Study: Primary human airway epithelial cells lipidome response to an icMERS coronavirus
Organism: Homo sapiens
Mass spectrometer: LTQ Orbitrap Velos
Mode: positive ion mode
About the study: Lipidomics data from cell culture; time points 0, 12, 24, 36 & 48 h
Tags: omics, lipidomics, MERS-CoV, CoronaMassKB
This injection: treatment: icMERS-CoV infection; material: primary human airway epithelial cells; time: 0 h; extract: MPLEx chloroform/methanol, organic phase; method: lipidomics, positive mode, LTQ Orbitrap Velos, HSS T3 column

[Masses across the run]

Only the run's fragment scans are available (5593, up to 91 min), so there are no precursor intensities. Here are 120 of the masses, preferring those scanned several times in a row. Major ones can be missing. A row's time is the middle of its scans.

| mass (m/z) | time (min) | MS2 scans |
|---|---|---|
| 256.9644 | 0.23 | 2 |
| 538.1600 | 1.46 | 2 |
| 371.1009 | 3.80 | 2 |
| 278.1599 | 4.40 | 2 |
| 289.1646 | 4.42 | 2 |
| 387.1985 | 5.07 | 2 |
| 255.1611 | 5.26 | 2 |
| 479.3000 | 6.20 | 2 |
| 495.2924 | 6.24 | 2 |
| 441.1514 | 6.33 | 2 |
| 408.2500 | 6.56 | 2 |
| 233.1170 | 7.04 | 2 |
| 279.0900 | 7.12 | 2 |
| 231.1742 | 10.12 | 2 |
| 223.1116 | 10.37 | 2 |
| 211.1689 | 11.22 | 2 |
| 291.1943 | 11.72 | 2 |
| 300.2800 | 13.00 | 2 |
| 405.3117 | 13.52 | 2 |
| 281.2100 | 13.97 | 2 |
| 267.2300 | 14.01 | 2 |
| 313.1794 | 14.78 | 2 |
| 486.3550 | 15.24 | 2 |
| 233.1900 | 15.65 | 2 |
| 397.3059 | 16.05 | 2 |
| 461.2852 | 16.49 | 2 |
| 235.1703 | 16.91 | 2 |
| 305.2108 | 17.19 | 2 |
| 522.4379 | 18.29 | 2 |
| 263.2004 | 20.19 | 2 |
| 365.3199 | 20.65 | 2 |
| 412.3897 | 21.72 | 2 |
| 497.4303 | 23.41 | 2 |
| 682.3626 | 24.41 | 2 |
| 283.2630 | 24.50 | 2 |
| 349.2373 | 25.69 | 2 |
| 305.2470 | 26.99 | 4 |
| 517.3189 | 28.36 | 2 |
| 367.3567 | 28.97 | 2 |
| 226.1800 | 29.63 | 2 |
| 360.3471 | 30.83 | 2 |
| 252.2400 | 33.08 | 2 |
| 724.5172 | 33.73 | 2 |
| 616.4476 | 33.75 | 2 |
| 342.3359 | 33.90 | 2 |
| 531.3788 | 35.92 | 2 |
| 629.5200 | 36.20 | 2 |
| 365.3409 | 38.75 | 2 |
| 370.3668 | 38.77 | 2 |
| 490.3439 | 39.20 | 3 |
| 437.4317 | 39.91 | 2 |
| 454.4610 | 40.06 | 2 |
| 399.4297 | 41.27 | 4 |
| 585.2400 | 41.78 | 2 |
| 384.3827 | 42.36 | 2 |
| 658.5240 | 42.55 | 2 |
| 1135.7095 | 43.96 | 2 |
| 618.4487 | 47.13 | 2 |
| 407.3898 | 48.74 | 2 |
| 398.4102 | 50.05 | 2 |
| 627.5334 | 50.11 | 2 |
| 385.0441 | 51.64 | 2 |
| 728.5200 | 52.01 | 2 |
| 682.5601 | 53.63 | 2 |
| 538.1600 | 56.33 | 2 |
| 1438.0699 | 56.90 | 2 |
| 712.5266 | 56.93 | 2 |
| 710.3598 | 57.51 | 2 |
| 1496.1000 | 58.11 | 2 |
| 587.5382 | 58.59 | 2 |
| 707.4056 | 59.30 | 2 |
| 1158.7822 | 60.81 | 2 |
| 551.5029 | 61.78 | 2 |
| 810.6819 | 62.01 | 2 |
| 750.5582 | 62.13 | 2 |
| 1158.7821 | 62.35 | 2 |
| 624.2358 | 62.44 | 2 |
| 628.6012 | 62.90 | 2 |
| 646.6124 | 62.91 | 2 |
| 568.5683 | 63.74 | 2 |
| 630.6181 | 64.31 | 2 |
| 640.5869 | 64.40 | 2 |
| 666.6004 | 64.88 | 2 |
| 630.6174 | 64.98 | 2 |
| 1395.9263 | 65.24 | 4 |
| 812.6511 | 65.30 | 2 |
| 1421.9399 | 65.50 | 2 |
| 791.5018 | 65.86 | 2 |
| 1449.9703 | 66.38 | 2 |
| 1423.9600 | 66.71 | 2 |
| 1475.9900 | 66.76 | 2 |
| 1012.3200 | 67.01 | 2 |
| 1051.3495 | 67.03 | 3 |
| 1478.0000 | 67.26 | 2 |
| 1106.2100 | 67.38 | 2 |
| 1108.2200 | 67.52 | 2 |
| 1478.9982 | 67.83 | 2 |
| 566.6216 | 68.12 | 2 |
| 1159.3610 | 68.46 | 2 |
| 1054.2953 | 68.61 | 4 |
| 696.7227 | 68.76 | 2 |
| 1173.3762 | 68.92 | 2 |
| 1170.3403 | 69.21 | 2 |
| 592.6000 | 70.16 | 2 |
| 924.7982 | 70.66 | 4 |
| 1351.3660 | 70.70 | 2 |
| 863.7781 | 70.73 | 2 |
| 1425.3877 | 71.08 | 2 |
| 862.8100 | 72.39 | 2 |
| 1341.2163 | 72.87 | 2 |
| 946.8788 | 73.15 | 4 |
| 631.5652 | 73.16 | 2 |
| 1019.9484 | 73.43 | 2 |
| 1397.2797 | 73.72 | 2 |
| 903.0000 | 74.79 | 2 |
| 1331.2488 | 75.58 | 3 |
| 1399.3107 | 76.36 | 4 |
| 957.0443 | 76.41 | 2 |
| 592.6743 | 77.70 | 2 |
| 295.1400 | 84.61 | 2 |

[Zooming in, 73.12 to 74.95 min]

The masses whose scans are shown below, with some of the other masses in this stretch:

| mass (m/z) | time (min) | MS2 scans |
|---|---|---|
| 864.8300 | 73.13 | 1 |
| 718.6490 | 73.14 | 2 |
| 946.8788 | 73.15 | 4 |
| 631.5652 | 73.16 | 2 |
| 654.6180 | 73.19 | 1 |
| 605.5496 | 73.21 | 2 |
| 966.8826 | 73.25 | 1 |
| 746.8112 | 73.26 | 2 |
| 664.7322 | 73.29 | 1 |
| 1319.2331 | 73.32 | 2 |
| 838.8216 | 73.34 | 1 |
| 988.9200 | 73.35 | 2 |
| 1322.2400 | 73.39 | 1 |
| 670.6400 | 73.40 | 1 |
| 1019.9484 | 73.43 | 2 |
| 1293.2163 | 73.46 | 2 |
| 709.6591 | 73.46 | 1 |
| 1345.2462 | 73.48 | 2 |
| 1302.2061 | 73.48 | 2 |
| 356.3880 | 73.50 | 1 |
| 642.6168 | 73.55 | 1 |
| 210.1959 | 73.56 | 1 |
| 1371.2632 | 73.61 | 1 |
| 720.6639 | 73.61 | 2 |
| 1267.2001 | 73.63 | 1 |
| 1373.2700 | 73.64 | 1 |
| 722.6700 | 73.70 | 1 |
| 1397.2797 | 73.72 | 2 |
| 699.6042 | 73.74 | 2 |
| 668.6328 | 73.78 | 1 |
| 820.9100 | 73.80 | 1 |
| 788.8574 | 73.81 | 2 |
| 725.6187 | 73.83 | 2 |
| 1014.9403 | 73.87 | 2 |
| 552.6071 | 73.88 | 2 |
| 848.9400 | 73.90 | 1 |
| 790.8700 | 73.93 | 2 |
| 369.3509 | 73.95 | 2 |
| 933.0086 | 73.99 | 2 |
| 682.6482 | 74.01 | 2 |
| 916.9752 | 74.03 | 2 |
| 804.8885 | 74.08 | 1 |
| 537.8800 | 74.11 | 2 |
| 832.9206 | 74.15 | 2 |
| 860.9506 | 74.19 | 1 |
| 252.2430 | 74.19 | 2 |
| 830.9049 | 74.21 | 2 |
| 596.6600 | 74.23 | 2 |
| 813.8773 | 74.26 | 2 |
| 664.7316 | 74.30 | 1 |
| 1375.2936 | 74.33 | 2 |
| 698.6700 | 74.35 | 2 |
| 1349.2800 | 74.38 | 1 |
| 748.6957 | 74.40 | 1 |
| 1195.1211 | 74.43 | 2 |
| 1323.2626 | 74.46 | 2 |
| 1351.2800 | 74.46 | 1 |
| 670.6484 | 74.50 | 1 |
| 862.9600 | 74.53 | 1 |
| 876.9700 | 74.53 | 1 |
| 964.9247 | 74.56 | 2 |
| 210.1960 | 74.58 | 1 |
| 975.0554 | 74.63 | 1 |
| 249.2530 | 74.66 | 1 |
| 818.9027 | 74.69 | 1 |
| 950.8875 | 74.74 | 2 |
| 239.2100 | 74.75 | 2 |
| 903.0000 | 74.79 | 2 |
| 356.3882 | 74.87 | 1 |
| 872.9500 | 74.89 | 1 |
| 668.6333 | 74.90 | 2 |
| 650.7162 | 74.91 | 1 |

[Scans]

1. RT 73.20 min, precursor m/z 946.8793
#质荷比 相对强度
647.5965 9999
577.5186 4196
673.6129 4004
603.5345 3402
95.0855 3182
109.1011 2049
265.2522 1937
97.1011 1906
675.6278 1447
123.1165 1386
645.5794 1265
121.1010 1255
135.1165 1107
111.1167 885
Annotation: Lipid: TG 57:2 (C60H112O6, [M+NH4]+).
Peak formulas, by exact mass: 95.0855 C7H11+ | 97.1011 C7H13+ | 109.1011 C8H13+ | 111.1167 C8H15+ | 121.1010 C9H13+ | 123.1165 C9H15+ | 135.1165 C10H15+ | 265.2522 C18H33O+ | 577.5186 C37H69O4+ | 603.5345 C39H71O4+ | 645.5794 C42H77O4+ | 647.5965 C42H79O4+ | 673.6129 C44H81O4+ | 675.6278 C44H83O4+

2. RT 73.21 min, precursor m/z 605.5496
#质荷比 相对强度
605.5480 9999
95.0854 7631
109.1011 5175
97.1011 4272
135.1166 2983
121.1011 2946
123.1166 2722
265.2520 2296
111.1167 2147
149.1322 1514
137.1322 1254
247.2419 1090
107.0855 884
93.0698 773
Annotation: C39H73O4+; most likely C39H74O5 as [M+H-H2O]+. No structure assigned. Confidence 0.95.
Peak formulas, by exact mass: 93.0698 C7H9+ | 95.0854 C7H11+ | 97.1011 C7H13+ | 107.0855 C8H11+ | 109.1011 C8H13+ | 111.1167 C8H15+ | 121.1011 C9H13+ | 123.1166 C9H15+ | 135.1166 C10H15+ | 137.1322 C10H17+ | 149.1322 C11H17+ | 247.2419 C18H31+ | 265.2520 C18H33O+ | 605.5480 C39H73O4+ (precursor)

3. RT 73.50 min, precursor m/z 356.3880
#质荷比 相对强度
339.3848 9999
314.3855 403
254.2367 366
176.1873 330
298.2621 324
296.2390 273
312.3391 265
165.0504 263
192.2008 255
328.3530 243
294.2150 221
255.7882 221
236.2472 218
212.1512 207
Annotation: Tentative composition C23H50NO+. Confidence 0.79.

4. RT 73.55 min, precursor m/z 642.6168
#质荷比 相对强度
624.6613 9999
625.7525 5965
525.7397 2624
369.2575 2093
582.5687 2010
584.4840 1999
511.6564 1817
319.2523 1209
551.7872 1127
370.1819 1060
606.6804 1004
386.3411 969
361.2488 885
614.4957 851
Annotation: Tentative composition C43H80NO2+.

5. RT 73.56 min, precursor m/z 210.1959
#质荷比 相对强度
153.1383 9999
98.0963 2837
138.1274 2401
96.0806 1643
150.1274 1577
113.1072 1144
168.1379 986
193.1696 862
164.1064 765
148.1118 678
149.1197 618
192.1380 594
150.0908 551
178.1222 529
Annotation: C12H24N3+; most likely C12H23N3 as [M+H]+. No structure assigned. Confidence 0.84.
Peak formulas, by exact mass: 96.0806 C6H10N+ loss of C6H14N2 | 98.0963 C6H12N+ loss of C6H12N2 | 113.1072 C6H13N2+ loss of C6H11N | 138.1274 C9H16N+ loss of C3H8N2 | 150.1274 C10H16N+ loss of C2H8N2 | 153.1383 C9H17N2+ loss of C3H7N | 193.1696 C12H21N2+ loss of NH3

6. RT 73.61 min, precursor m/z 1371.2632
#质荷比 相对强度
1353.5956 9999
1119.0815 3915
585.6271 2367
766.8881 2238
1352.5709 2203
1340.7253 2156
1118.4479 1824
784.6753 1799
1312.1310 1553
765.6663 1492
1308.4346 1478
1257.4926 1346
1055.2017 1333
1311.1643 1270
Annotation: Tentative composition C94H164NO4+. Another ion of the same compound would help confirm this.

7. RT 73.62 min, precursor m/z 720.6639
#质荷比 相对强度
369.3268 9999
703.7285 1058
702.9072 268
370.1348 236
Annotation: Tentative composition C49H86NO2+. This scan alone may not settle the call. Much of the strong signal is not assigned to this ion.

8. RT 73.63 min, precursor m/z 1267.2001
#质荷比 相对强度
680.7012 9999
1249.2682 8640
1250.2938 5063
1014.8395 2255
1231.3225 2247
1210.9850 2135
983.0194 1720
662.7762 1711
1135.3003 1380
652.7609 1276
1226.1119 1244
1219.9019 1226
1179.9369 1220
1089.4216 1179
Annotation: Tentative composition C86H156NO4+. Another ion of the same compound would help confirm this.

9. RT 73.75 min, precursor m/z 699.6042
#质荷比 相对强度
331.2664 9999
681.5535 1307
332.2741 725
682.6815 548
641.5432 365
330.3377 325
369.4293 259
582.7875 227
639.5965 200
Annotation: Ion formula C47H80NaO2+; adduct and structure open. This scan alone may not settle the call.

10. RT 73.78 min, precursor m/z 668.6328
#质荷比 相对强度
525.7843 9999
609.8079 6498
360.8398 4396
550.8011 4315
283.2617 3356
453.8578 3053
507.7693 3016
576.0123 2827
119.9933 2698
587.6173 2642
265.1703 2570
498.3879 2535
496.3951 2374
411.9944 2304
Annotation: Tentative composition C45H82NO2+.

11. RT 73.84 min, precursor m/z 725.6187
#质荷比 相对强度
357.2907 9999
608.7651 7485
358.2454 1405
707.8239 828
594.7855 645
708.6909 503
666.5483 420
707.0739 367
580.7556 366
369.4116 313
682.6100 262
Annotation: Ion formula C49H82NaO2+; adduct and structure open. This scan alone may not settle the call. Much of the strong signal is not assigned to this ion.

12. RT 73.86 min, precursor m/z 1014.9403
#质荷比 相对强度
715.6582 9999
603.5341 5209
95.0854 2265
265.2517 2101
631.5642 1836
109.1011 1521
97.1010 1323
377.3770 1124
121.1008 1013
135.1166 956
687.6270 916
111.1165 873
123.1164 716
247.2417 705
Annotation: Lipid: TG 62:3 (C65H120O6, [M+NH4]+).
Peak formulas, by exact mass: 95.0854 C7H11+ | 97.1010 C7H13+ | 109.1011 C8H13+ | 111.1165 C8H15+ | 121.1008 C9H13+ | 123.1164 C9H15+ | 135.1166 C10H15+ | 247.2417 C18H31+ | 265.2517 C18H33O+ | 377.3770 C26H49O+ | 603.5341 C39H71O4+ | 631.5642 C41H75O4+ | 687.6270 C45H83O4+ | 715.6582 C47H87O4+

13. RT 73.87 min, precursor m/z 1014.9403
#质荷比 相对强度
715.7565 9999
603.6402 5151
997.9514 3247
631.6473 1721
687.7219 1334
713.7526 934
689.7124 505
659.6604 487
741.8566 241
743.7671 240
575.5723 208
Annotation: Tentative composition C65H124NO6+. Confidence 0.87.
Peak formulas, by exact mass: 713.7526 C50H97O+

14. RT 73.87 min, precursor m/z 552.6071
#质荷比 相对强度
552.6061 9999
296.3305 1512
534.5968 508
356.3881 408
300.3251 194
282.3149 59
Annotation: Ion formula C37H78NO+; adduct and structure open. Confidence 0.99.
Structure candidates, most likely first: hydroxy-methyl-dioctadecylazanium, CCCCCCCCCCCCCCCCCC[N+](C)(O)CCCCCCCCCCCCCCCCCC as [M]+ (28%) | CCCCCCCCCCC(CCCC)CCC[N+](C)([O-])CCCC(CCCC)CCCCCCCCCC as [M+H]+ (6%) | none of these (66%)
Peak formulas, by exact mass: 296.3305 C20H42N+ | 300.3251 C19H42NO+ | 356.3881 C23H50NO+ loss of C14H28 | 534.5968 C37H76N+ loss of H2O | 552.6061 C37H78NO+ (precursor)

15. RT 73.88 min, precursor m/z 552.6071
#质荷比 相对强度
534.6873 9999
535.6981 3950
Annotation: Ion formula C37H78NO+; adduct and structure open. This scan alone may not settle the call.

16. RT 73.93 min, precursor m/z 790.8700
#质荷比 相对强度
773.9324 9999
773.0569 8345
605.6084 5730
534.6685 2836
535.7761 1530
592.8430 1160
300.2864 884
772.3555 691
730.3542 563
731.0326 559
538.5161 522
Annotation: Tentative composition C54H112NO+. This scan alone may not settle the call.

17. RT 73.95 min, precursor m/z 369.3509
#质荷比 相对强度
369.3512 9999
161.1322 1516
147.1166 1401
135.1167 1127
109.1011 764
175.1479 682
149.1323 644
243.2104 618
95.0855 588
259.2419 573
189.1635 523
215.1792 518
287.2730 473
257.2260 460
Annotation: Ion formula C27H45+; adduct and structure open. Confidence 1.00.
Peak formulas, by exact mass: 95.0855 C7H11+ | 109.1011 C8H13+ | 135.1167 C10H15+ | 147.1166 C11H15+ | 149.1323 C11H17+ | 161.1322 C12H17+ | 175.1479 C13H19+ loss of C14H26 | 189.1635 C14H21+ loss of C13H24 | 215.1792 C16H23+ loss of C11H22 | 243.2104 C18H27+ loss of C9H18 | 257.2260 C19H29+ loss of C8H16 | 259.2419 C19H31+ loss of C8H14 | 287.2730 C21H35+ loss of C6H10 | 369.3512 C27H45+ (precursor)

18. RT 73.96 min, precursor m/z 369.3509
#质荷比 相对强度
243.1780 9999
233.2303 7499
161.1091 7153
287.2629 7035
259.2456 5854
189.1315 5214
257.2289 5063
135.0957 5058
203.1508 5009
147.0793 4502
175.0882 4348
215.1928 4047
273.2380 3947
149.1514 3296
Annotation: Ion formula C27H45+; adduct and structure open. This scan alone may not settle the call. Much of the strong signal is not assigned to this ion.

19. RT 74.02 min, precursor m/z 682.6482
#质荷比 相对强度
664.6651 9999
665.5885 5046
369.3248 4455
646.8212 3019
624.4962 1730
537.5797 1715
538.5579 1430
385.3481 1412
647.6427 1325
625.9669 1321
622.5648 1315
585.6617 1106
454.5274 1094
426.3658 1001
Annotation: Tentative composition C46H84NO2+. This scan alone may not settle the call.

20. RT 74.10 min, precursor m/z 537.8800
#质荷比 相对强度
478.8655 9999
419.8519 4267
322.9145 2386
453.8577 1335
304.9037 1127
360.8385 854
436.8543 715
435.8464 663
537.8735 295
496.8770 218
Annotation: Reads as inorganic or metal-containing ion. Confidence 0.80.

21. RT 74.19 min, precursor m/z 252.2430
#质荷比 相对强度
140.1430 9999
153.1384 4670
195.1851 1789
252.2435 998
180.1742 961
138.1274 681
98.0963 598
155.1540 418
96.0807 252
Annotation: C15H30N3+; most likely C15H29N3 as [M+H]+. No structure assigned. Confidence 0.98.
Peak formulas, by exact mass: 98.0963 C6H12N+ loss of C9H18N2 | 138.1274 C9H16N+ loss of C6H14N2 | 140.1430 C9H18N+ loss of C6H12N2 | 153.1384 C9H17N2+ loss of C6H13N | 155.1540 C9H19N2+ loss of C6H11N | 180.1742 C12H22N+ loss of C3H8N2 | 195.1851 C12H23N2+ loss of C3H7N | 252.2435 C15H30N3+ (precursor)

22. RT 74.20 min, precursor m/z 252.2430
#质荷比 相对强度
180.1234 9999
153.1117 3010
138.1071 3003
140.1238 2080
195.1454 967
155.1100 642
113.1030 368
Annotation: Ion formula C15H30N3+; adduct and structure open. This scan alone may not settle the call. Much of the strong signal is not assigned to this ion.

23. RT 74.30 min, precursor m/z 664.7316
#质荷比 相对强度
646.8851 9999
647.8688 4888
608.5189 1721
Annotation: Reads as inorganic or metal-containing ion. Confidence 0.80.

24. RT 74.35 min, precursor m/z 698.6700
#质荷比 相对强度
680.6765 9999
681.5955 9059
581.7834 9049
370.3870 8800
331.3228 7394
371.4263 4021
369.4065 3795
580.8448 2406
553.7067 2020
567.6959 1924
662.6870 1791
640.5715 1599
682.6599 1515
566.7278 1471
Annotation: Reads as inorganic or metal-containing ion. Confidence 0.65.

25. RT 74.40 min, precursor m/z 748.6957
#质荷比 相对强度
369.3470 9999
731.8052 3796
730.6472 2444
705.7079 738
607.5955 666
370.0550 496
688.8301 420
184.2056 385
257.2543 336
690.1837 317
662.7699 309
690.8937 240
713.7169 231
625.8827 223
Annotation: Tentative composition C51H90NO2+. Much of the strong signal is not assigned to this ion.

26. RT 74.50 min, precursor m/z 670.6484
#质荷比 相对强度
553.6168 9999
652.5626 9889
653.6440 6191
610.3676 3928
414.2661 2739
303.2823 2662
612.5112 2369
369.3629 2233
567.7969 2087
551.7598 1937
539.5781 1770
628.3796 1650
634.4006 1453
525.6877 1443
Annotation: Tentative composition C45H84NO2+.

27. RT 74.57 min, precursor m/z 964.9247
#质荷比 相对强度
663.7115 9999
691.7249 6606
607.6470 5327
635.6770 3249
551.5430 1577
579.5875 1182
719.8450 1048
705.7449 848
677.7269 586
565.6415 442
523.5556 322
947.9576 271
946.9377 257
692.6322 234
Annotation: Tentative composition C61H122NO6+.

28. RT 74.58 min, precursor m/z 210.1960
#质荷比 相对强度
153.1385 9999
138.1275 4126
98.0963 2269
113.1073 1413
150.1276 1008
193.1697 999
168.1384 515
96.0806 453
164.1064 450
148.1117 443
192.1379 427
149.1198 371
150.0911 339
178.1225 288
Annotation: C12H24N3+; most likely C12H23N3 as [M+H]+. No structure assigned. Confidence 0.85.
Peak formulas, by exact mass: 96.0806 C6H10N+ loss of C6H14N2 | 98.0963 C6H12N+ loss of C6H12N2 | 113.1073 C6H13N2+ loss of C6H11N | 138.1275 C9H16N+ loss of C3H8N2 | 150.1276 C10H16N+ loss of C2H8N2 | 153.1385 C9H17N2+ loss of C3H7N | 193.1697 C12H21N2+ loss of NH3

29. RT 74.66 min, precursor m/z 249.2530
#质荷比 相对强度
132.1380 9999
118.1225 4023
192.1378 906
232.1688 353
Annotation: By mass alone: 132.1380 C7H18NO+, 118.1225 C6H16NO+. No formula scored well. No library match.

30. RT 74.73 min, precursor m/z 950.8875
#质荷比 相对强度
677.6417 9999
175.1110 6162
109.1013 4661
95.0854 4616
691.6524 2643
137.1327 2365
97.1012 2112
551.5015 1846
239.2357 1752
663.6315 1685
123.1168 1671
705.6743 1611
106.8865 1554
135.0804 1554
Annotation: By mass alone: 137.1327 C10H17+, 135.0804 C9H11O+, 123.1168 C9H15+, 109.1013 C8H13+, 97.1012 C7H13+, 95.0854 C7H11+. No formula scored well. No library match.

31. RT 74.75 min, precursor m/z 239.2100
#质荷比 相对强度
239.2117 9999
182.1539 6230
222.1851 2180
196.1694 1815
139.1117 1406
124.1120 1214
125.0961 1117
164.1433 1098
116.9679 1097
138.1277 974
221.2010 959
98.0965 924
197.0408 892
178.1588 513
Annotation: C14H27N2O+; most likely C14H26N2O as [M+H]+. No structure assigned. Confidence 0.72.
Peak formulas, by exact mass: 98.0965 C6H12N+ loss of C8H15NO | 124.1120 C8H14N+ loss of C6H13NO | 125.0961 C8H13O+ loss of C6H14N2 | 138.1277 C9H16N+ loss of C5H11NO | 139.1117 C9H15O+ loss of C5H12N2 | 164.1433 C11H18N+ loss of C3H9NO | 178.1588 C12H20N+ loss of C2H7NO | 182.1539 C11H20NO+ loss of C3H7N | 196.1694 C12H22NO+ loss of C2H5N | 221.2010 C14H25N2+ loss of H2O | 222.1851 C14H24NO+ loss of NH3 | 239.2117 C14H27N2O+ (precursor)

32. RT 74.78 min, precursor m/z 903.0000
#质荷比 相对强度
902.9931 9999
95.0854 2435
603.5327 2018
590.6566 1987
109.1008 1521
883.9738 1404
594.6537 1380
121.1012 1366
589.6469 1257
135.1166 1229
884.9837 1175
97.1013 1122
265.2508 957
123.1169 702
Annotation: By mass alone: 135.1166 C10H15+, 123.1169 C9H15+, 121.1012 C9H13+, 109.1008 C8H13+, 97.1013 C7H13+, 95.0854 C7H11+. No formula scored well. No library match.

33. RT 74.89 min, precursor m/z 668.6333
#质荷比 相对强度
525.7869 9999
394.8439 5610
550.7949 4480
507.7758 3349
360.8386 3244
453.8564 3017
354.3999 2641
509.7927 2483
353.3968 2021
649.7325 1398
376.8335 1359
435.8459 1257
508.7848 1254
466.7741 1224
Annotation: Tentative composition C45H82NO2+. Much of the strong signal is not assigned to this ion.

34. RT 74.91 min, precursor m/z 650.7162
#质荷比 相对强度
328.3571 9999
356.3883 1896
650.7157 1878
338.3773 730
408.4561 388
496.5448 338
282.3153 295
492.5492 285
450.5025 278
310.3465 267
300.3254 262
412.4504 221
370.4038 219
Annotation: Tentative composition C44H92NO+. Confidence 0.68.
Peak formulas, by exact mass: 328.3571 C21H46NO+ | 338.3773 C23H48N+ | 356.3883 C23H50NO+ | 650.7157 C44H92NO+ (precursor)

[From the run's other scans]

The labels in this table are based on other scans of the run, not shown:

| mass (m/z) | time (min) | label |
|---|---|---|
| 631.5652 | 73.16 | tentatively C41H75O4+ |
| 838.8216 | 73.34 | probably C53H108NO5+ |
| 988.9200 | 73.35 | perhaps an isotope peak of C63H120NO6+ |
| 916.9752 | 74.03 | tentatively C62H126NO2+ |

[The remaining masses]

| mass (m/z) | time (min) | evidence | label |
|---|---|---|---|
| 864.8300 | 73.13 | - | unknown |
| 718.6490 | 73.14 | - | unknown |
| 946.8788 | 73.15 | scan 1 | TG 57:2, C60H112O6 [M+NH4]+ |
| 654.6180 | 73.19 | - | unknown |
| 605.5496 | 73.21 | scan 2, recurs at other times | probably C39H74O5 [M+H-H2O]+ (perhaps background, or a peak's tail) |
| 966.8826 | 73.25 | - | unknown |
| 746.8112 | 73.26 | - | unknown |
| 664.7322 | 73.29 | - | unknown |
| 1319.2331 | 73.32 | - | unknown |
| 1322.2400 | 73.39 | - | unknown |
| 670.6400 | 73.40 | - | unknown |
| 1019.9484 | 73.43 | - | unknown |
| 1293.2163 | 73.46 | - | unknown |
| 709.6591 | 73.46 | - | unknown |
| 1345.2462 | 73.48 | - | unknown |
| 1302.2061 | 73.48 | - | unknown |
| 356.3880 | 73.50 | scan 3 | tentatively C23H50NO+ |
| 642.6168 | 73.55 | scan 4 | tentatively C43H80NO2+ |
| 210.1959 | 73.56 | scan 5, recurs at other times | probably C12H23N3 [M+H]+ (perhaps background, or a peak's tail) |
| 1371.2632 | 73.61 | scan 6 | tentatively C94H164NO4+ |
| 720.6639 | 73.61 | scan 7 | tentatively C49H86NO2+ (the spectrum may be mixed) |
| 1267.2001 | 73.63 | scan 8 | tentatively C86H156NO4+ |
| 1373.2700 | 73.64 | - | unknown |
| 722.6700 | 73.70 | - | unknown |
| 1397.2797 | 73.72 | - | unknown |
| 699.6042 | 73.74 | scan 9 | probably C47H80NaO2+ |
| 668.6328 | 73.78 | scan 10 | tentatively C45H82NO2+ |
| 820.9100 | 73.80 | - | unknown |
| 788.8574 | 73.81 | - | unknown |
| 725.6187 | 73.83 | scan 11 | probably C49H82NaO2+ (the spectrum may be mixed) |
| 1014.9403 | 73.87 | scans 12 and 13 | TG 62:3, C65H120O6 [M+NH4]+ |
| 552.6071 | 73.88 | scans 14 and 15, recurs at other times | C37H78NO+ (perhaps background, or a peak's tail) |
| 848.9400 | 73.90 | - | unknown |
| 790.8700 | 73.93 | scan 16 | tentatively C54H112NO+ |
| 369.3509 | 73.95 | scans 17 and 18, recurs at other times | C27H45+ (perhaps background, or a peak's tail) |
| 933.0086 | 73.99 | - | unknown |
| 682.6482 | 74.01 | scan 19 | tentatively C46H84NO2+ |
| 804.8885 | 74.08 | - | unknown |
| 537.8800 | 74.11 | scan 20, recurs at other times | probably an inorganic or metal-containing ion (perhaps background, or a peak's tail) |
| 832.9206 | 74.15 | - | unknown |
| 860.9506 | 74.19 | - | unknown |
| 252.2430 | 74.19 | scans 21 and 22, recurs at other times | probably C15H29N3 [M+H]+ (perhaps background, or a peak's tail) |
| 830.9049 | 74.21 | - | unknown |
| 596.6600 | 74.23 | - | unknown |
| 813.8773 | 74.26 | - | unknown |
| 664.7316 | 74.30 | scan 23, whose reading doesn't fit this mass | unknown |
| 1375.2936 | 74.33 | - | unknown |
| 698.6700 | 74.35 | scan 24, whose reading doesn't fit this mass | unknown |
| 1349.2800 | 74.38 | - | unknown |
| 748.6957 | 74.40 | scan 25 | tentatively C51H90NO2+ (the spectrum may be mixed) |
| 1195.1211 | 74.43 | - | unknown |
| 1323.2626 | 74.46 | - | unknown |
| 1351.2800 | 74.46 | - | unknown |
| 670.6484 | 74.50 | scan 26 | tentatively C45H84NO2+ |
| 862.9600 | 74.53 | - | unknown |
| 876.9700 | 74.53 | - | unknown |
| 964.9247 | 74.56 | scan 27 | tentatively C61H122NO6+ |
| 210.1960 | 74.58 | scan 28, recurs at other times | probably C12H23N3 [M+H]+ (perhaps background, or a peak's tail) |
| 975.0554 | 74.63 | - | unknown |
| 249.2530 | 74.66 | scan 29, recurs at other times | unknown (perhaps background, or a peak's tail) |
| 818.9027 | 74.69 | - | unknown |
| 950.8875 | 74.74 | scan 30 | unknown |
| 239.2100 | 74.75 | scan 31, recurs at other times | probably C14H26N2O [M+H]+ (perhaps background, or a peak's tail) |
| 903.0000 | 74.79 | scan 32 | unknown |
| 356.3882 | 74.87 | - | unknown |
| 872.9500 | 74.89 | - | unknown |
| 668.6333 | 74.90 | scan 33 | tentatively C45H82NO2+ (the spectrum may be mixed) |
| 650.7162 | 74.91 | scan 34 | tentatively C44H92NO+ |